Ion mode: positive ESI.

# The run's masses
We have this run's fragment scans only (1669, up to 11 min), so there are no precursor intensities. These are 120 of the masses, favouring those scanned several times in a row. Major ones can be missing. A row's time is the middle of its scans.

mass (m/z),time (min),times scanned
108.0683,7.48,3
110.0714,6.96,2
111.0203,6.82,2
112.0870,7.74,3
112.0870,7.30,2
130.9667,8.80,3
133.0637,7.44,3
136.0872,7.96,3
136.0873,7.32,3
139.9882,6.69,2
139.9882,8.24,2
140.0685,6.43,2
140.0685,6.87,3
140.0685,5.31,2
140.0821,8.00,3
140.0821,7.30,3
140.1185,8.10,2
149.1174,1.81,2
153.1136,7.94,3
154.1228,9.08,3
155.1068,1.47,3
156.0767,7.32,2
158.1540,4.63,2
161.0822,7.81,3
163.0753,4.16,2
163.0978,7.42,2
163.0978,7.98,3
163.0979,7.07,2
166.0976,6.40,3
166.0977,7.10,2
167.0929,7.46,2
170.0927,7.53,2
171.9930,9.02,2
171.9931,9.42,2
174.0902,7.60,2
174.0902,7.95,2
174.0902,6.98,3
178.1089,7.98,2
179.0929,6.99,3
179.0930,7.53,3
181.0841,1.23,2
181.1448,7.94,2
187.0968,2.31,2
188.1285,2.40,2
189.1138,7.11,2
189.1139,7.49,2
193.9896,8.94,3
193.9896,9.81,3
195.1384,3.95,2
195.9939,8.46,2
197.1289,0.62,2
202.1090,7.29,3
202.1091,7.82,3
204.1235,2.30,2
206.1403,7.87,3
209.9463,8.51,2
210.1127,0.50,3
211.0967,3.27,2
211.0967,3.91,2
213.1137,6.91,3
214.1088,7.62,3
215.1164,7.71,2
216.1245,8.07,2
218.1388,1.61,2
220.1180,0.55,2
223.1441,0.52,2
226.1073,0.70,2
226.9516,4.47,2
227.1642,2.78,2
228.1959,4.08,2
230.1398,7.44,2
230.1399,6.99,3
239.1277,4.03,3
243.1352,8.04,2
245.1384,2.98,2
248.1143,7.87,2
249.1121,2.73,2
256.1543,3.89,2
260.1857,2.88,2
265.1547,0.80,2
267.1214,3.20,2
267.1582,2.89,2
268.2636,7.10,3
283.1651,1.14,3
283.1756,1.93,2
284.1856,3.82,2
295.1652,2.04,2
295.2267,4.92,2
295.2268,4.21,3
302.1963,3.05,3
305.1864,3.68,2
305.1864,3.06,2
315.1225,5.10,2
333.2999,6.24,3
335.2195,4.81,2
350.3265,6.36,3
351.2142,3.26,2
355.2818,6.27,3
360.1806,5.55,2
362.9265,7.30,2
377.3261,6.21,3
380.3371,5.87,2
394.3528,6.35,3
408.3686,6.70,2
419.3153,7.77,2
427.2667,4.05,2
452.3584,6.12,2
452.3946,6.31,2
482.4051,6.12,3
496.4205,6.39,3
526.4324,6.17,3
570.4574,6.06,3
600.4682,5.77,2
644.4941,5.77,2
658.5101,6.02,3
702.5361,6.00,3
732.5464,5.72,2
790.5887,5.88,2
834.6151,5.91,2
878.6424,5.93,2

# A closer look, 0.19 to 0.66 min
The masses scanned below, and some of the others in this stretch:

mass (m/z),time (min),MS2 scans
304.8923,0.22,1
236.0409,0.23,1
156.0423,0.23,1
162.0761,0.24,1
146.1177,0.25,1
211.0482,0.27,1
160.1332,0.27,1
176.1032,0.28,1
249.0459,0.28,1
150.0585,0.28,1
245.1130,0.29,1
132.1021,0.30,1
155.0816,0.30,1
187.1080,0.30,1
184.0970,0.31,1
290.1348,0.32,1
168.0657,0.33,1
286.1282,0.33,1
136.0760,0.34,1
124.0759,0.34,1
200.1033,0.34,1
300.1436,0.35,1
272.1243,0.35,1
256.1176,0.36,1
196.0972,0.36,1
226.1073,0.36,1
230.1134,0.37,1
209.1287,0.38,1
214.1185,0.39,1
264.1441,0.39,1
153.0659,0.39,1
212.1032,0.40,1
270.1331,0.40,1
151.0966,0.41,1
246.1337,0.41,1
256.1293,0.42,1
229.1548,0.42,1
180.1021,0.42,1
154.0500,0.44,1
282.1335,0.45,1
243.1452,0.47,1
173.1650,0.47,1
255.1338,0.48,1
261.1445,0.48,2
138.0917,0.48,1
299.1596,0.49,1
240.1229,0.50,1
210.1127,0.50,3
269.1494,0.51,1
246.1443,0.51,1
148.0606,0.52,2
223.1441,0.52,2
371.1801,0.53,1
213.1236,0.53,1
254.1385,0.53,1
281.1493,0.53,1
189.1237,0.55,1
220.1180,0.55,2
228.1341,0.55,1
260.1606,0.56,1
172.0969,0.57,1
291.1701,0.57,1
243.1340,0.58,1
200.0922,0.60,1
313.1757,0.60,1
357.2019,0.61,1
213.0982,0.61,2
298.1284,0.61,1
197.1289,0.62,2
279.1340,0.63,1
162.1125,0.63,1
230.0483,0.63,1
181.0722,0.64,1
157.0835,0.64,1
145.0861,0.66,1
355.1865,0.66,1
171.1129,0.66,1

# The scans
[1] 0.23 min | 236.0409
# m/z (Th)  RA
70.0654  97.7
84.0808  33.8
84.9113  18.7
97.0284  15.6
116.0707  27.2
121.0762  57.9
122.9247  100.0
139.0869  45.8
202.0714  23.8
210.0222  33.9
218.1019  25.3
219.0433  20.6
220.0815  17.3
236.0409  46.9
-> Best ion formula, uncertain: C6H12KN3NaO3+. This ion alone may not settle the call. Much of the strong signal is not assigned to this ion.

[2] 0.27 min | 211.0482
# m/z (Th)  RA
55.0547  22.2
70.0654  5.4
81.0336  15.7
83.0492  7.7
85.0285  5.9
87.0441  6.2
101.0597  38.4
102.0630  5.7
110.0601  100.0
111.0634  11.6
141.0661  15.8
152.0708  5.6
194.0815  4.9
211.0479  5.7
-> By mass alone: 101.0597 C5H9O2+, 87.0441 C4H7O2+, 85.0285 C4H5O2+, 81.0336 C5H5O+, 70.0654 C4H8N+, 55.0547 C4H7+.

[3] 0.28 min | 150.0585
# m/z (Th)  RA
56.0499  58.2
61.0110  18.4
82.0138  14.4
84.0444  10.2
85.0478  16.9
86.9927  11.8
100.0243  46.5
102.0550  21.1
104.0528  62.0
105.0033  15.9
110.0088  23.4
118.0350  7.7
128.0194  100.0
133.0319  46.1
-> Composition C5H12NO2S+; not identified further. Much of the strong signal is not assigned to this ion.

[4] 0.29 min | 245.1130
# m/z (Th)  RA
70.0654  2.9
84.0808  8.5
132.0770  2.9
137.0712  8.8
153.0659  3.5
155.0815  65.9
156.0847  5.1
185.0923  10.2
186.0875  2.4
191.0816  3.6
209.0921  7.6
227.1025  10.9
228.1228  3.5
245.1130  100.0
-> Likely formula C10H16N2O5 ([M+H]+, ion C10H17N2O5+). Estimated probability 0.98.
Peaks: m/z 245.1130 C10H17N2O5+ precursor; m/z 227.1025 C10H15N2O4+ (H2O lost); m/z 209.0921 C10H13N2O3+ (2 H2O lost); m/z 191.0816 C10H11N2O2+ (3 H2O lost); m/z 185.0923 C8H13N2O3+ (C2H4O2 lost); m/z 155.0815 C7H11N2O2+ (C3H6O3 lost); m/z 153.0659 C7H9N2O2+ (C3H8O3 lost); m/z 137.0712 C7H9N2O+; m/z 84.0808 C5H10N+; m/z 70.0654 C4H8N+

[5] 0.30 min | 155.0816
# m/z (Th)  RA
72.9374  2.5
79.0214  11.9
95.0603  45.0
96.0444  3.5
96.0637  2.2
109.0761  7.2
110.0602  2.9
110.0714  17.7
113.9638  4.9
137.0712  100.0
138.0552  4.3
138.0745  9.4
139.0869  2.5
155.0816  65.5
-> Likely formula C7H10N2O2 ([M+H]+, ion C7H11N2O2+). Estimated probability 0.98.
Structure candidates for C7H10N2O2 [M+H]+, most likely first: 3-(1-methylimidazol-4-yl)propanoic acid, Cn1cnc(CCC(=O)O)c1: 13%; other: 87%
Peaks: m/z 155.0816 C7H11N2O2+ precursor; m/z 138.0552 C7H8NO2+ (NH3 lost); m/z 137.0712 C7H9N2O+ (H2O lost); m/z 109.0761 C6H9N2+ (CH2O2 lost); m/z 95.0603 C5H7N2+ (C2H4O2 lost)

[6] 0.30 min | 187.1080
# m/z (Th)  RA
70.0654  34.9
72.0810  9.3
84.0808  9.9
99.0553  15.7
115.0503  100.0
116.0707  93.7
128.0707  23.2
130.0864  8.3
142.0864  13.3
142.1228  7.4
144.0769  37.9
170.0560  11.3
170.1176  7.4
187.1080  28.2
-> Likely formula C8H14N2O3 ([M+H]+, ion C8H15N2O3+). Estimated probability 0.94.
Structure candidates for C8H14N2O3 [M+H]+, most likely first: Alanyl-proline, CC(N)C(=O)N1CCCC1C(=O)O: 47%; 1-[2-(methylamino)acetyl]pyrrolidine-2-carboxylic acid, CNCC(=O)N1CCCC1C(=O)O: 4%; other: 49%
Peaks: m/z 187.1080 C8H15N2O3+ precursor; m/z 142.0864 C7H12NO2+ (CH3NO lost); m/z 130.0864 C6H12NO2+ (C2H3NO lost); m/z 128.0707 C6H10NO2+ (C2H5NO lost); m/z 116.0707 C5H10NO2+ (C3H5NO lost); m/z 115.0503 C4H7N2O2+ (C4H8O lost); m/z 99.0553 C4H7N2O+ (C4H8O2 lost); m/z 84.0808 C5H10N+; m/z 72.0810 C4H10N+; m/z 70.0654 C4H8N+

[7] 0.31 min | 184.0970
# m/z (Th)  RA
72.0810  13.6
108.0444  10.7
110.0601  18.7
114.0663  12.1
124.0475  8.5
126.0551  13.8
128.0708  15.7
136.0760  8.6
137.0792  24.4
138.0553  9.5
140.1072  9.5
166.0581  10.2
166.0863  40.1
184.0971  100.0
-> Likely formula C9H13NO3 ([M+H]+, ion C9H14NO3+). Estimated probability 0.88.
Structure candidates for C9H13NO3 [M+H]+, most likely first: Corbadrine, CC(N)C(O)c1ccc(O)c(O)c1: 25%; 4(1H)-Pyridinone, 2-ethyl-3-hydroxy-1-(2-hydroxyethyl)-, CCc1c(O)c(=O)ccn1CCO: 8%; Epinephrine, CNCC(O)c1ccc(O)c(O)c1: 3%; other: 64%
Peaks: m/z 184.0971 C9H14NO3+ precursor; m/z 166.0863 C9H12NO2+ (H2O lost); m/z 140.1072 C8H14NO+ (CO2 lost); m/z 138.0553 C7H8NO2+ (C2H6O lost); m/z 136.0760 C8H10NO+ (CH4O2 lost); m/z 128.0708 C6H10NO2+ (C3H4O lost); m/z 126.0551 C6H8NO2+ (C3H6O lost); m/z 110.0601 C6H8NO+ (C3H6O2 lost); m/z 108.0444 C6H6NO+ (C3H8O2 lost); m/z 72.0810 C4H10N+

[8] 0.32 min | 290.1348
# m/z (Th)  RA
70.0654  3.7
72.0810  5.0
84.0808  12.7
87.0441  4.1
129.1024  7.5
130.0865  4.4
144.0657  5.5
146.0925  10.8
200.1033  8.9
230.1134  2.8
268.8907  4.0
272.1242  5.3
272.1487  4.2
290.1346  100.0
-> Best ion formula, uncertain: C11H20N3O6+. Estimated probability 0.63.
Peaks: m/z 290.1346 C11H20N3O6+ precursor; m/z 272.1242 C11H18N3O5+ (H2O lost); m/z 230.1134 C9H16N3O4+ (C2H4O2 lost); m/z 200.1033 C8H14N3O3+ (C3H6O3 lost); m/z 146.0925 C5H12N3O2+; m/z 144.0657 C6H10NO3+; m/z 130.0865 C6H12NO2+; m/z 129.1024 C6H13N2O+; m/z 87.0441 C4H7O2+; m/z 84.0808 C5H10N+; m/z 72.0810 C4H10N+; m/z 70.0654 C4H8N+

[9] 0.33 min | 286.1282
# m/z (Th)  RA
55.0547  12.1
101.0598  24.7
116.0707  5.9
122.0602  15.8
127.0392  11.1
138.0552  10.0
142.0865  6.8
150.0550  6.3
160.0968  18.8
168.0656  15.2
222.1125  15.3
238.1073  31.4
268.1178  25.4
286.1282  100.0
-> Formula only (level 4): C13H19NO6, [M+H]+.
Peaks: m/z 286.1282 C13H20NO6+ precursor; m/z 268.1178 C13H18NO5+ (H2O lost); m/z 238.1073 C12H16NO4+ (CH4O2 lost); m/z 222.1125 C12H16NO3+ (CH2O2 + H2O lost); m/z 168.0656 C8H10NO3+; m/z 160.0968 C7H14NO3+; m/z 150.0550 C8H8NO2+; m/z 142.0865 C7H12NO2+; m/z 138.0552 C7H8NO2+; m/z 127.0392 C6H7O3+; m/z 122.0602 C7H8NO+; m/z 116.0707 C5H10NO2+; m/z 101.0598 C5H9O2+; m/z 55.0547 C4H7+

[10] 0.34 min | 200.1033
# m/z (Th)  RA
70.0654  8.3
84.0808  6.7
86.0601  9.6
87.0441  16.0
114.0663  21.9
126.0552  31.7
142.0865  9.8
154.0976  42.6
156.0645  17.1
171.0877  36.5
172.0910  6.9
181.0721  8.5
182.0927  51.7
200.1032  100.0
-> Composition C8H14N3O3+; not identified further. Estimated probability 0.94.
Peaks: m/z 200.1032 C8H14N3O3+ precursor; m/z 182.0927 C8H12N3O2+ (H2O lost); m/z 154.0976 C7H12N3O+ (CH2O2 lost); m/z 142.0865 C7H12NO2+ (CH2N2O lost); m/z 126.0552 C6H8NO2+ (C2H6N2O lost); m/z 114.0663 C4H8N3O+ (C4H6O2 lost); m/z 87.0441 C4H7O2+; m/z 86.0601 C4H8NO+; m/z 84.0808 C5H10N+; m/z 70.0654 C4H8N+

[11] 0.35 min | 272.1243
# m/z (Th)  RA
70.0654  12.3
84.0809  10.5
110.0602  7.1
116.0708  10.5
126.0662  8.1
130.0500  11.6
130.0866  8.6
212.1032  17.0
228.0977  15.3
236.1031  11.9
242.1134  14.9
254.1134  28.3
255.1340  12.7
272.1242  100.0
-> Composition C11H18N3O5+; not identified further. Estimated probability 0.99.
Peaks: m/z 272.1242 C11H18N3O5+ precursor; m/z 254.1134 C11H16N3O4+ (H2O lost); m/z 242.1134 C10H16N3O4+ (CH2O lost); m/z 236.1031 C11H14N3O3+ (2 H2O lost); m/z 228.0977 C9H14N3O4+ (C2H4O lost); m/z 212.1032 C9H14N3O3+ (C2H4O2 lost); m/z 130.0866 C6H12NO2+; m/z 130.0500 C5H8NO3+; m/z 126.0662 C5H8N3O+; m/z 116.0708 C5H10NO2+; m/z 110.0602 C6H8NO+; m/z 84.0809 C5H10N+; m/z 70.0654 C4H8N+

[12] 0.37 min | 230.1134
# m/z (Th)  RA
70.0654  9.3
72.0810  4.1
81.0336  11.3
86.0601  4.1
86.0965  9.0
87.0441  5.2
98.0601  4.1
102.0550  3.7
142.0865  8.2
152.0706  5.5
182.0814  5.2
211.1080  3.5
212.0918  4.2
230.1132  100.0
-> Composition C9H16N3O4+; not identified further. Estimated probability 0.99.
Peaks: m/z 230.1132 C9H16N3O4+ precursor; m/z 152.0706 C8H10NO2+ (CH6N2O2 lost); m/z 142.0865 C7H12NO2+ (C2H4N2O2 lost); m/z 102.0550 C4H8NO2+; m/z 98.0601 C5H8NO+; m/z 87.0441 C4H7O2+; m/z 86.0965 C5H12N+; m/z 86.0601 C4H8NO+; m/z 81.0336 C5H5O+; m/z 72.0810 C4H10N+; m/z 70.0654 C4H8N+

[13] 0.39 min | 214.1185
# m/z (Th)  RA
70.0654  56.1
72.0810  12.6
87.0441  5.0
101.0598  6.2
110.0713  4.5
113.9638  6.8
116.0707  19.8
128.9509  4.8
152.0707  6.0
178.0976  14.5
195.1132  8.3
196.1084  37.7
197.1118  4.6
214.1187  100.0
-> Likely formula C9H15N3O3 ([M+H]+, ion C9H16N3O3+). Estimated probability 0.70.
Peaks: m/z 214.1187 C9H16N3O3+ precursor; m/z 196.1084 C9H14N3O2+ (H2O lost); m/z 178.0976 C9H12N3O+ (2 H2O lost); m/z 152.0707 C8H10NO2+ (CH6N2O lost); m/z 116.0707 C5H10NO2+ (C4H6N2O lost); m/z 110.0713 C5H8N3+; m/z 101.0598 C5H9O2+; m/z 87.0441 C4H7O2+; m/z 72.0810 C4H10N+; m/z 70.0654 C4H8N+

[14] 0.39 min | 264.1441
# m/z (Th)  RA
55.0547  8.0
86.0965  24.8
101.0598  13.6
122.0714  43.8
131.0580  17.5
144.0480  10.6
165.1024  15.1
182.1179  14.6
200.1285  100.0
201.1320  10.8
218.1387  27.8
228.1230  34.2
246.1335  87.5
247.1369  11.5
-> Likely formula C11H21NO6 ([M+H]+, ion C11H22NO6+). Estimated probability 0.99.
Peaks: m/z 246.1335 C11H20NO5+ (H2O lost); m/z 228.1230 C11H18NO4+ (2 H2O lost); m/z 218.1387 C10H20NO4+ (CH2O2 lost); m/z 200.1285 C10H18NO3+ (CH2O2 + H2O lost); m/z 182.1179 C10H16NO2+; m/z 101.0598 C5H9O2+; m/z 86.0965 C5H12N+; m/z 55.0547 C4H7+

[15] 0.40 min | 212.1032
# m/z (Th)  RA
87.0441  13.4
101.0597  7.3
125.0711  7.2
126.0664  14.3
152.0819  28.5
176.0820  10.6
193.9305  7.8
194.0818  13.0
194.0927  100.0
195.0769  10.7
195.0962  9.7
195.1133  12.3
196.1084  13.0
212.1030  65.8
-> Composition C9H14N3O3+; not identified further. Estimated probability 1.00.
Peaks: m/z 212.1030 C9H14N3O3+ precursor; m/z 195.0769 C9H11N2O3+ (NH3 lost); m/z 194.0927 C9H12N3O2+ (H2O lost); m/z 176.0820 C9H10N3O+ (2 H2O lost); m/z 152.0819 C7H10N3O+ (C2H4O2 lost); m/z 126.0664 C5H8N3O+ (C4H6O2 lost); m/z 125.0711 C6H9N2O+ (C3H5NO2 lost); m/z 101.0597 C5H9O2+; m/z 87.0441 C4H7O2+

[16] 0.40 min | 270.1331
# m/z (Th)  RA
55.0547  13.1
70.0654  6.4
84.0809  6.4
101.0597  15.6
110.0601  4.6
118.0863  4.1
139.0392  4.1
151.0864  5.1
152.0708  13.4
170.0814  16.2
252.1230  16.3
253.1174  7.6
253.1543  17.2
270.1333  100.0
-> Best ion formula, uncertain: C13H20NO5+. This ion alone may not settle the call. Estimated probability 0.72.
Peaks: m/z 270.1333 C13H20NO5+ precursor; m/z 252.1230 C13H18NO4+ (H2O lost); m/z 170.0814 C8H12NO3+; m/z 152.0708 C8H10NO2+; m/z 139.0392 C7H7O3+; m/z 118.0863 C5H12NO2+; m/z 110.0601 C6H8NO+; m/z 101.0597 C5H9O2+; m/z 84.0809 C5H10N+; m/z 70.0654 C4H8N+; m/z 55.0547 C4H7+

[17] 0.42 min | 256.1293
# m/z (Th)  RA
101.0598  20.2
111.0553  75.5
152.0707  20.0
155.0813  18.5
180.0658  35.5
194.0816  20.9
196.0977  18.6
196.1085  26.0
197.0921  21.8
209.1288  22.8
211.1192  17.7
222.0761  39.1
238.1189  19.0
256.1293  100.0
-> Composition C11H18N3O4+; not identified further. Estimated probability 0.99.
Peaks: m/z 256.1293 C11H18N3O4+ precursor; m/z 238.1189 C11H16N3O3+ (H2O lost); m/z 197.0921 C9H13N2O3+ (C2H5NO lost); m/z 196.1085 C9H14N3O2+ (C2H4O2 lost); m/z 196.0977 C10H14NO3+ (CH4N2O lost); m/z 194.0816 C10H12NO3+ (CH6N2O lost); m/z 180.0658 C9H10NO3+ (C2H8N2O lost); m/z 155.0813 C7H11N2O2+; m/z 152.0707 C8H10NO2+; m/z 111.0553 C5H7N2O+; m/z 101.0598 C5H9O2+

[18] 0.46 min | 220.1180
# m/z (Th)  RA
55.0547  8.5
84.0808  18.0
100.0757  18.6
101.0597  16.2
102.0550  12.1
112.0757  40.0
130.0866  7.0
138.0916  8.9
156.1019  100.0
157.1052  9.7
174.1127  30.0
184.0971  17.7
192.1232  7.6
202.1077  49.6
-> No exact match. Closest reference: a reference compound, CC(O)C(NC(C)C(O)O)C(=O)O ([M+H]+ 194.1023), shifted by +26.0157 (+C2H2). (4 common, 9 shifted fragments) Likely C9H17NO5, observed as [M+H]+. The link is tentative.
Peaks: m/z 202.1077 C9H16NO4+ (H2O lost); m/z 184.0971 C9H14NO3+ (2 H2O lost); m/z 174.1127 C8H16NO3+ (CH2O2 lost); m/z 156.1019 C8H14NO2+ (CH2O2 + H2O lost); m/z 138.0916 C8H12NO+; m/z 130.0866 C6H12NO2+ (C3H6O3 lost); m/z 112.0757 C6H10NO+; m/z 102.0550 C4H8NO2+; m/z 100.0757 C5H10NO+; m/z 84.0808 C5H10N+

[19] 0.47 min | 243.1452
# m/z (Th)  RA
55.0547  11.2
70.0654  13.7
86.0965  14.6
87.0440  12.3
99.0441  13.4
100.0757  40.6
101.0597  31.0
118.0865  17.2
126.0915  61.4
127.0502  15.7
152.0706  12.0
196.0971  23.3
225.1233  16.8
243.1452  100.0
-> Best ion formula, uncertain: C10H19N4O3+. Estimated probability 0.79.
Peaks: m/z 243.1452 C10H19N4O3+ precursor; m/z 152.0706 C8H10NO2+ (C2H9N3O lost); m/z 127.0502 C5H7N2O2+; m/z 126.0915 C7H12NO+; m/z 118.0865 C5H12NO2+; m/z 101.0597 C5H9O2+; m/z 100.0757 C5H10NO+; m/z 99.0441 C5H7O2+; m/z 87.0440 C4H7O2+; m/z 86.0965 C5H12N+; m/z 70.0654 C4H8N+; m/z 55.0547 C4H7+

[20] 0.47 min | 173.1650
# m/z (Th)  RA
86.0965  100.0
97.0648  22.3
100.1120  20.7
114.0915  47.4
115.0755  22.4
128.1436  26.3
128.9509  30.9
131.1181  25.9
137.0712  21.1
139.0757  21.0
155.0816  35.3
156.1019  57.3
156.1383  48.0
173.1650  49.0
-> Likely formula C9H20N2O ([M+H]+, ion C9H21N2O+). Estimated probability 0.93.
Peaks: m/z 173.1650 C9H21N2O+ precursor; m/z 156.1383 C9H18NO+ (NH3 lost); m/z 131.1181 C6H15N2O+ (C3H6 lost); m/z 128.1436 C8H18N+ (CH3NO lost); m/z 114.0915 C6H12NO+ (C3H9N lost); m/z 100.1120 C6H14N+ (C3H7NO lost); m/z 86.0965 C5H12N+ (C4H9NO lost)

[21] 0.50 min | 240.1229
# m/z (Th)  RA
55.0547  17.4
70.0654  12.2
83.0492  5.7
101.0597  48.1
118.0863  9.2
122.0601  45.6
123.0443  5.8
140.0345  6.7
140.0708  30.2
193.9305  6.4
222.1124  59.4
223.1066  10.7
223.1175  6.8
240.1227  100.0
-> Composition C12H18NO4+; not identified further. Estimated probability 0.99.
Peaks: m/z 240.1227 C12H18NO4+ precursor; m/z 222.1124 C12H16NO3+ (H2O lost); m/z 140.0708 C7H10NO2+; m/z 140.0345 C6H6NO3+; m/z 123.0443 C7H7O2+; m/z 122.0601 C7H8NO+; m/z 118.0863 C5H12NO2+; m/z 101.0597 C5H9O2+; m/z 83.0492 C5H7O+; m/z 70.0654 C4H8N+; m/z 55.0547 C4H7+

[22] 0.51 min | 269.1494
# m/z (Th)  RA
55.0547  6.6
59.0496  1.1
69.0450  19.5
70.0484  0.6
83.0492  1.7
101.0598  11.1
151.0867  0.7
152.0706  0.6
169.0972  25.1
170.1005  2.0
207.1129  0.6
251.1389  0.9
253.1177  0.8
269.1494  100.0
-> Best ion formula, uncertain: C13H21N2O4+. This ion alone may not settle the call. Estimated probability 0.84.
Peaks: m/z 269.1494 C13H21N2O4+ precursor; m/z 169.0972 C8H13N2O2+; m/z 101.0598 C5H9O2+; m/z 83.0492 C5H7O+; m/z 69.0450 C3H5N2+; m/z 59.0496 C3H7O+; m/z 55.0547 C4H7+

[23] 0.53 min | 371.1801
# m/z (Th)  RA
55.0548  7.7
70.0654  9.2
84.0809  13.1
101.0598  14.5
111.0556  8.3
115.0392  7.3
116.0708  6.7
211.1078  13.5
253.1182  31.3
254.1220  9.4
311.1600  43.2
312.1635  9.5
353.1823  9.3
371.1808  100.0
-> Losses from the precursor: C2H4O2 to 311.1600. By mass alone: 116.0708 C5H10NO2+, 115.0392 C5H7O3+, 111.0556 C5H7N2O+, 101.0598 C5H9O2+, 84.0809 C5H10N+, 70.0654 C4H8N+, 55.0548 C4H7+. Commonly read as 84.0809 (lysine or pipecolate immonium), 70.0654 (proline immonium), though other structures fit.

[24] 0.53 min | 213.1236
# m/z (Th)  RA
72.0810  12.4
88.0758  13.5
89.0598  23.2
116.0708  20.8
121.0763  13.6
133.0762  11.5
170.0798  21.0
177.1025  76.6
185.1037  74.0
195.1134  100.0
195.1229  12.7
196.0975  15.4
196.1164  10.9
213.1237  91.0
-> Likely formula C10H16N2O3 ([M+H]+, ion C10H17N2O3+). Estimated probability 0.97.
Structure candidates for C10H16N2O3 [M+H]+, most likely first: OCCc1cnc(CCO)c(CCO)n1 (in silico): 16%; other: 84%
Peaks: m/z 213.1237 C10H17N2O3+ precursor; m/z 196.0975 C10H14NO3+ (NH3 lost); m/z 195.1134 C10H15N2O2+ (H2O lost); m/z 177.1025 C10H13N2O+ (2 H2O lost); m/z 133.0762 C8H9N2+; m/z 121.0763 C7H9N2+ (C3H8O3 lost); m/z 116.0708 C5H10NO2+ (C5H7NO lost); m/z 89.0598 C4H9O2+; m/z 88.0758 C4H10NO+; m/z 72.0810 C4H10N+

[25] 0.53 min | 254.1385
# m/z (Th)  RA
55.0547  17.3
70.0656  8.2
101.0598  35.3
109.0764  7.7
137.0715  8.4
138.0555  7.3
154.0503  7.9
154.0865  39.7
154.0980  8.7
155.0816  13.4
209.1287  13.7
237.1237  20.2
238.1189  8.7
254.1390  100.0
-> Likely formula C13H19NO4 ([M+H]+, ion C13H20NO4+). This scan alone may not settle the call. Estimated probability 0.84.
Peaks: m/z 254.1390 C13H20NO4+ precursor; m/z 154.0865 C8H12NO2+; m/z 154.0503 C7H8NO3+; m/z 138.0555 C7H8NO2+; m/z 101.0598 C5H9O2+; m/z 70.0656 C4H8N+; m/z 55.0547 C4H7+

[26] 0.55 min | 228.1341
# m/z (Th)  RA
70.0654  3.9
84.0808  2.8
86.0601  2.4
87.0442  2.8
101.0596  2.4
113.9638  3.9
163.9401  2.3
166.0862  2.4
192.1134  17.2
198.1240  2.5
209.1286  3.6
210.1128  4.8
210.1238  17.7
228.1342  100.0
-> Composition C10H18N3O3+; not identified further. Estimated probability 0.91.
Structure candidates for C10H17N3O3 [M+H]+, most likely first: CC(O)CNC(Cc1cncn1C)C(=O)O: 17%; CC(CO)NC(Cc1cncn1C)C(=O)O: 8%; other: 75%
Peaks: m/z 228.1342 C10H18N3O3+ precursor; m/z 210.1238 C10H16N3O2+ (H2O lost); m/z 198.1240 C9H16N3O2+ (CH2O lost); m/z 192.1134 C10H14N3O+ (2 H2O lost); m/z 166.0862 C9H12NO2+ (CH6N2O lost); m/z 101.0596 C5H9O2+; m/z 87.0442 C4H7O2+; m/z 86.0601 C4H8NO+; m/z 84.0808 C5H10N+; m/z 70.0654 C4H8N+

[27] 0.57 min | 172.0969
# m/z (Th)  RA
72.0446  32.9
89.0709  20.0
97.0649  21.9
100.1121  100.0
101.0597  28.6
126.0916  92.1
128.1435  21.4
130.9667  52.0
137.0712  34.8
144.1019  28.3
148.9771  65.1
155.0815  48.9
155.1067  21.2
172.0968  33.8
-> Composition C8H14NO3+; not identified further. Estimated probability 0.95.
Peaks: m/z 172.0968 C8H14NO3+ precursor; m/z 144.1019 C7H14NO2+ (CO lost); m/z 126.0916 C7H12NO+ (CH2O2 lost); m/z 101.0597 C5H9O2+ (C3H5NO lost); m/z 100.1121 C6H14N+ (C2O3 lost); m/z 97.0649 C6H9O+ (C2H5NO2 lost); m/z 72.0446 C3H6NO+

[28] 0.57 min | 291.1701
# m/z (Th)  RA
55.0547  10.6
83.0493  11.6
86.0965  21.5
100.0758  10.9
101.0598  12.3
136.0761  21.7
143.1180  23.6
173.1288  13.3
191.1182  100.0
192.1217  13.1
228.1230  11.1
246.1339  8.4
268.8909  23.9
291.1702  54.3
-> Composition C16H23N2O3+; not identified further. Estimated probability 0.97.
Peaks: m/z 291.1702 C16H23N2O3+ precursor; m/z 191.1182 C11H15N2O+; m/z 173.1288 C8H17N2O2+; m/z 143.1180 C7H15N2O+; m/z 136.0761 C8H10NO+; m/z 101.0598 C5H9O2+; m/z 100.0758 C5H10NO+; m/z 86.0965 C5H12N+; m/z 83.0493 C5H7O+; m/z 55.0547 C4H7+

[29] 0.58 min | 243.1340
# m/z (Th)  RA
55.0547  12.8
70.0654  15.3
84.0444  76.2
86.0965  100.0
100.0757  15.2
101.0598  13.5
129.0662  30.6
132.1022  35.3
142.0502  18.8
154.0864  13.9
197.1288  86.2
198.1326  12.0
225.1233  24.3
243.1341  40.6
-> Composition C11H19N2O4+; not identified further. Estimated probability 1.00.
Peaks: m/z 243.1341 C11H19N2O4+ precursor; m/z 225.1233 C11H17N2O3+ (H2O lost); m/z 197.1288 C10H17N2O2+ (CH2O2 lost); m/z 154.0864 C8H12NO2+ (C3H7NO2 lost); m/z 142.0502 C6H8NO3+; m/z 132.1022 C6H14NO2+; m/z 129.0662 C5H9N2O2+; m/z 101.0598 C5H9O2+; m/z 100.0757 C5H10NO+; m/z 86.0965 C5H12N+; m/z 84.0444 C4H6NO+; m/z 70.0654 C4H8N+; m/z 55.0547 C4H7+

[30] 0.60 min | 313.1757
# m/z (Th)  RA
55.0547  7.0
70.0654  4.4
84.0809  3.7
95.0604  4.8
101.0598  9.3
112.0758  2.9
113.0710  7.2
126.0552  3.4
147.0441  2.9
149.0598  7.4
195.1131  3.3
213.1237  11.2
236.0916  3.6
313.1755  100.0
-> Best ion formula, uncertain: C15H25N2O5+. Estimated probability 0.57.
Structure candidates for C15H24N2O5 [M+H]+, most likely first: CC(C)(C)OC(=O)N1CCCC1C(=O)N1CCCC1C(=O)O: 19%; other: 81%
Peaks: m/z 313.1755 C15H25N2O5+ precursor; m/z 236.0916 C12H14NO4+; m/z 213.1237 C10H17N2O3+; m/z 195.1131 C10H15N2O2+; m/z 149.0598 C9H9O2+; m/z 147.0441 C9H7O2+; m/z 126.0552 C6H8NO2+; m/z 113.0710 C5H9N2O+; m/z 112.0758 C6H10NO+; m/z 101.0598 C5H9O2+; m/z 95.0604 C5H7N2+; m/z 84.0809 C5H10N+; m/z 70.0654 C4H8N+; m/z 55.0547 C4H7+

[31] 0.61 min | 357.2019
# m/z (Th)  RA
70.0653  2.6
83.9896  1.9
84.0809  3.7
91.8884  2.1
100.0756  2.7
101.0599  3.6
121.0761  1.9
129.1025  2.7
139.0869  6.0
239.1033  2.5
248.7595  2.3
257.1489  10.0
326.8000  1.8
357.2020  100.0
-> By mass alone: 139.0869 C7H11N2O+, 129.1025 C6H13N2O+, 121.0761 C7H9N2+, 101.0599 C5H9O2+, 100.0756 C5H10NO+, 84.0809 C5H10N+, 70.0653 C4H8N+. Commonly read as 84.0809 (lysine or pipecolate immonium), 70.0653 (proline immonium), though other structures fit.

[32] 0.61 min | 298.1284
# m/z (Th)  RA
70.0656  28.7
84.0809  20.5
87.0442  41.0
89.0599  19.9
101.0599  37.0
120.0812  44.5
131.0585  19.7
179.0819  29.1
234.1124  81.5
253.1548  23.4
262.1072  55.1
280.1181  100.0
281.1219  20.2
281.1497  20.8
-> Likely formula C14H19NO6 ([M+H]+, ion C14H20NO6+). Estimated probability 0.94.
Peaks: m/z 280.1181 C14H18NO5+ (H2O lost); m/z 262.1072 C14H16NO4+ (2 H2O lost); m/z 234.1124 C13H16NO3+ (CH2O2 + H2O lost); m/z 120.0812 C8H10N+; m/z 101.0599 C5H9O2+; m/z 89.0599 C4H9O2+; m/z 87.0442 C4H7O2+; m/z 84.0809 C5H10N+; m/z 70.0656 C4H8N+

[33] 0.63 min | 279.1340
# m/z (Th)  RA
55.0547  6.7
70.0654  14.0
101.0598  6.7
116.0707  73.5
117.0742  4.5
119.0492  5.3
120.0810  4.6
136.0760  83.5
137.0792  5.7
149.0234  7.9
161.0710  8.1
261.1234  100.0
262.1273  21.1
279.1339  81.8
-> Likely formula C14H18N2O4 ([M+H]+, ion C14H19N2O4+). Estimated probability 0.99. Likely class: Carboxylic acids and derivatives.
Peaks: m/z 279.1339 C14H19N2O4+ precursor; m/z 261.1234 C14H17N2O3+ (H2O lost); m/z 161.0710 C9H9N2O+; m/z 149.0234 C8H5O3+; m/z 136.0760 C8H10NO+; m/z 120.0810 C8H10N+; m/z 119.0492 C8H7O+; m/z 116.0707 C5H10NO2+; m/z 101.0598 C5H9O2+; m/z 70.0654 C4H8N+; m/z 55.0547 C4H7+

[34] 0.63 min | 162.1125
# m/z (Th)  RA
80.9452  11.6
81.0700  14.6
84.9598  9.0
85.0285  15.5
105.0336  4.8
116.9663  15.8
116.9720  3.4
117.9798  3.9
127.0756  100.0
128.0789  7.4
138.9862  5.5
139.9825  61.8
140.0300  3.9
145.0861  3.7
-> Likely formula C7H12O3 ([M+NH4]+, ion C7H16NO3+). Estimated probability 0.92.
Peaks: m/z 127.0756 C7H11O2+ (H2O + NH3 lost); m/z 85.0285 C4H5O2+; m/z 81.0700 C6H9+

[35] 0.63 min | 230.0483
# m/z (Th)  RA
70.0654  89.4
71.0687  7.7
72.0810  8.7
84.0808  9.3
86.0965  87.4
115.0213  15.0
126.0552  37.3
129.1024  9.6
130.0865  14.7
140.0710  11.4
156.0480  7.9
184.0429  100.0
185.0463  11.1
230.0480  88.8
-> Likely formula C9H11NO4S ([M+H]+, ion C9H12NO4S+). Estimated probability 0.77.
Structure candidates for C9H11NO4S [M+H]+, most likely first: CC1=C(C)C(=O)N(C(CS)C(=O)O)C1=O (in silico): 7%; CC1=C(O)C(=O)C2(C)SCC(C(=O)O)N12: 5%; other: 88%
Peaks: m/z 230.0480 C9H12NO4S+ precursor; m/z 184.0429 C8H10NO2S+ (CH2O2 lost); m/z 156.0480 C7H10NOS+ (C2H2O3 lost); m/z 140.0710 C7H10NO2+ (C2H2O2S lost); m/z 130.0865 C6H12NO2+ (C3O2S lost); m/z 126.0552 C6H8NO2+; m/z 115.0213 C5H7OS+; m/z 84.0808 C5H10N+; m/z 70.0654 C4H8N+

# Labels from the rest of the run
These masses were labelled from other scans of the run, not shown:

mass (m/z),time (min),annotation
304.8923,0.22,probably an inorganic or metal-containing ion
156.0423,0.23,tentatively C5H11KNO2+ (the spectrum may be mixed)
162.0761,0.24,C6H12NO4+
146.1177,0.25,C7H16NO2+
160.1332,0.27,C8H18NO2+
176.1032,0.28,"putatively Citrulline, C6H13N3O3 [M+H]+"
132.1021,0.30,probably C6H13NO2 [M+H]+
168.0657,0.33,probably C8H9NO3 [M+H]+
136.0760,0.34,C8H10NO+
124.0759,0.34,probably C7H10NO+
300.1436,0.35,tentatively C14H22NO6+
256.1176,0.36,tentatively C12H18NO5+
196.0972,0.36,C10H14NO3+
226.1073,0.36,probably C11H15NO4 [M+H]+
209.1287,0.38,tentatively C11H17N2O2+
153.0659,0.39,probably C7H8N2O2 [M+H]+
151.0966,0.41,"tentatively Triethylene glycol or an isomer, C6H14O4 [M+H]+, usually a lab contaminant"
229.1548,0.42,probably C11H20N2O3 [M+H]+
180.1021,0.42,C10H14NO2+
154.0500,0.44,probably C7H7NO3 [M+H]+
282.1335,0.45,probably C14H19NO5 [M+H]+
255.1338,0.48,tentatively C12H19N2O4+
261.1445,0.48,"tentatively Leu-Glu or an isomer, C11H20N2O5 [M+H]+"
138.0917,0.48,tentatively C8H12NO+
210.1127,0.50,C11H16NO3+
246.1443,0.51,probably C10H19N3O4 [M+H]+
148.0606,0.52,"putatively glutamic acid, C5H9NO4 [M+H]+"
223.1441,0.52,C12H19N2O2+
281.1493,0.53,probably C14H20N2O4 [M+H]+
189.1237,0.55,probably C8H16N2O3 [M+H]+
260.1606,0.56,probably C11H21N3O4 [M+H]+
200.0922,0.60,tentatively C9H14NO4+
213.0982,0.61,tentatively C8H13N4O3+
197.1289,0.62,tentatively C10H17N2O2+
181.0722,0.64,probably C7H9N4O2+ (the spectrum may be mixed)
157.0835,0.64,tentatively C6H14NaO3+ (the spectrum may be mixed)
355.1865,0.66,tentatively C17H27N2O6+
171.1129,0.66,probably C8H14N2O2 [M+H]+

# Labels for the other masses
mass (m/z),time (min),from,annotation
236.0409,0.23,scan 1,tentatively C6H12KN3NaO3+ (the spectrum may be mixed)
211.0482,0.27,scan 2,no label
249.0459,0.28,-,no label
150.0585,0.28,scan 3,probably C5H12NO2S+ (the spectrum may be mixed)
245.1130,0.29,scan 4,probably C10H16N2O5 [M+H]+
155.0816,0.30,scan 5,probably C7H10N2O2 [M+H]+
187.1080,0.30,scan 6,probably C8H14N2O3 [M+H]+
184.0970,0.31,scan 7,probably C9H13NO3 [M+H]+
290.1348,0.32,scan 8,tentatively C11H20N3O6+
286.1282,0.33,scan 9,probably C13H19NO6 [M+H]+
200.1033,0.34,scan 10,C8H14N3O3+
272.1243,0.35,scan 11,C11H18N3O5+
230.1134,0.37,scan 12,C9H16N3O4+
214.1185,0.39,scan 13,probably C9H15N3O3 [M+H]+
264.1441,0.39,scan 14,probably C11H21NO6 [M+H]+
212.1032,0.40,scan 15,C9H14N3O3+
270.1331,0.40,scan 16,tentatively C13H20NO5+
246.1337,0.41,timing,probably [M+H-H2O]+ of the molecule that gives 264.1441 (C11H21NO6)
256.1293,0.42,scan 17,C11H18N3O4+
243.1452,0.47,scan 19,tentatively C10H19N4O3+
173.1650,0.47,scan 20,probably C9H20N2O [M+H]+
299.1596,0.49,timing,probably [M+NH4]+ of the molecule that gives 282.1335 (C14H19NO5)
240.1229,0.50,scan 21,C12H18NO4+
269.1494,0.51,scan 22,tentatively C13H21N2O4+
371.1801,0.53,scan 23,no label
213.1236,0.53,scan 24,probably C10H16N2O3 [M+H]+
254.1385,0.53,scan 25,probably C13H19NO4 [M+H]+
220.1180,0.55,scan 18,probably C9H17NO5 [M+H]+
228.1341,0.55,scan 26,C10H18N3O3+
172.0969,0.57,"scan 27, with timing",probably [M+H-NH3]+ of the molecule that gives 189.1237 (C8H16N2O3)
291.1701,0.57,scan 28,C16H23N2O3+
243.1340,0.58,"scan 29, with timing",probably [M+H-NH3]+ of the molecule that gives 260.1606 (C11H21N3O4)
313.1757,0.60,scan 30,tentatively C15H25N2O5+
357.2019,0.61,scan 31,no label
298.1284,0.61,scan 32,probably C14H19NO6 [M+H]+
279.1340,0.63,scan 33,probably C14H18N2O4 [M+H]+
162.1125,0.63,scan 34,probably C7H12O3 [M+NH4]+
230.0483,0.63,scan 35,probably C9H11NO4S [M+H]+
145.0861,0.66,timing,probably [M+H]+ of the molecule that gives 162.1125 (C7H12O3)

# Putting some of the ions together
- At 0.39 min, 2 masses probably come from one molecule, C11H21NO6: 264.1441 [M+H]+ and 246.1337 [M+H-H2O]+.
- At 0.45 min, 2 masses probably come from one molecule, C14H19NO5: 282.1335 [M+H]+ and 299.1596 [M+NH4]+.
- At 0.55 min, 2 masses probably come from one molecule, C8H16N2O3: 189.1237 [M+H]+ and 172.0969 [M+H-NH3]+.
- At 0.56 min, 2 masses probably come from one molecule, C11H21N3O4: 260.1606 [M+H]+ and 243.1340 [M+H-NH3]+.
- At 0.63 min, 2 masses probably come from one molecule, C7H12O3: 162.1125 [M+NH4]+ and 145.0861 [M+H]+.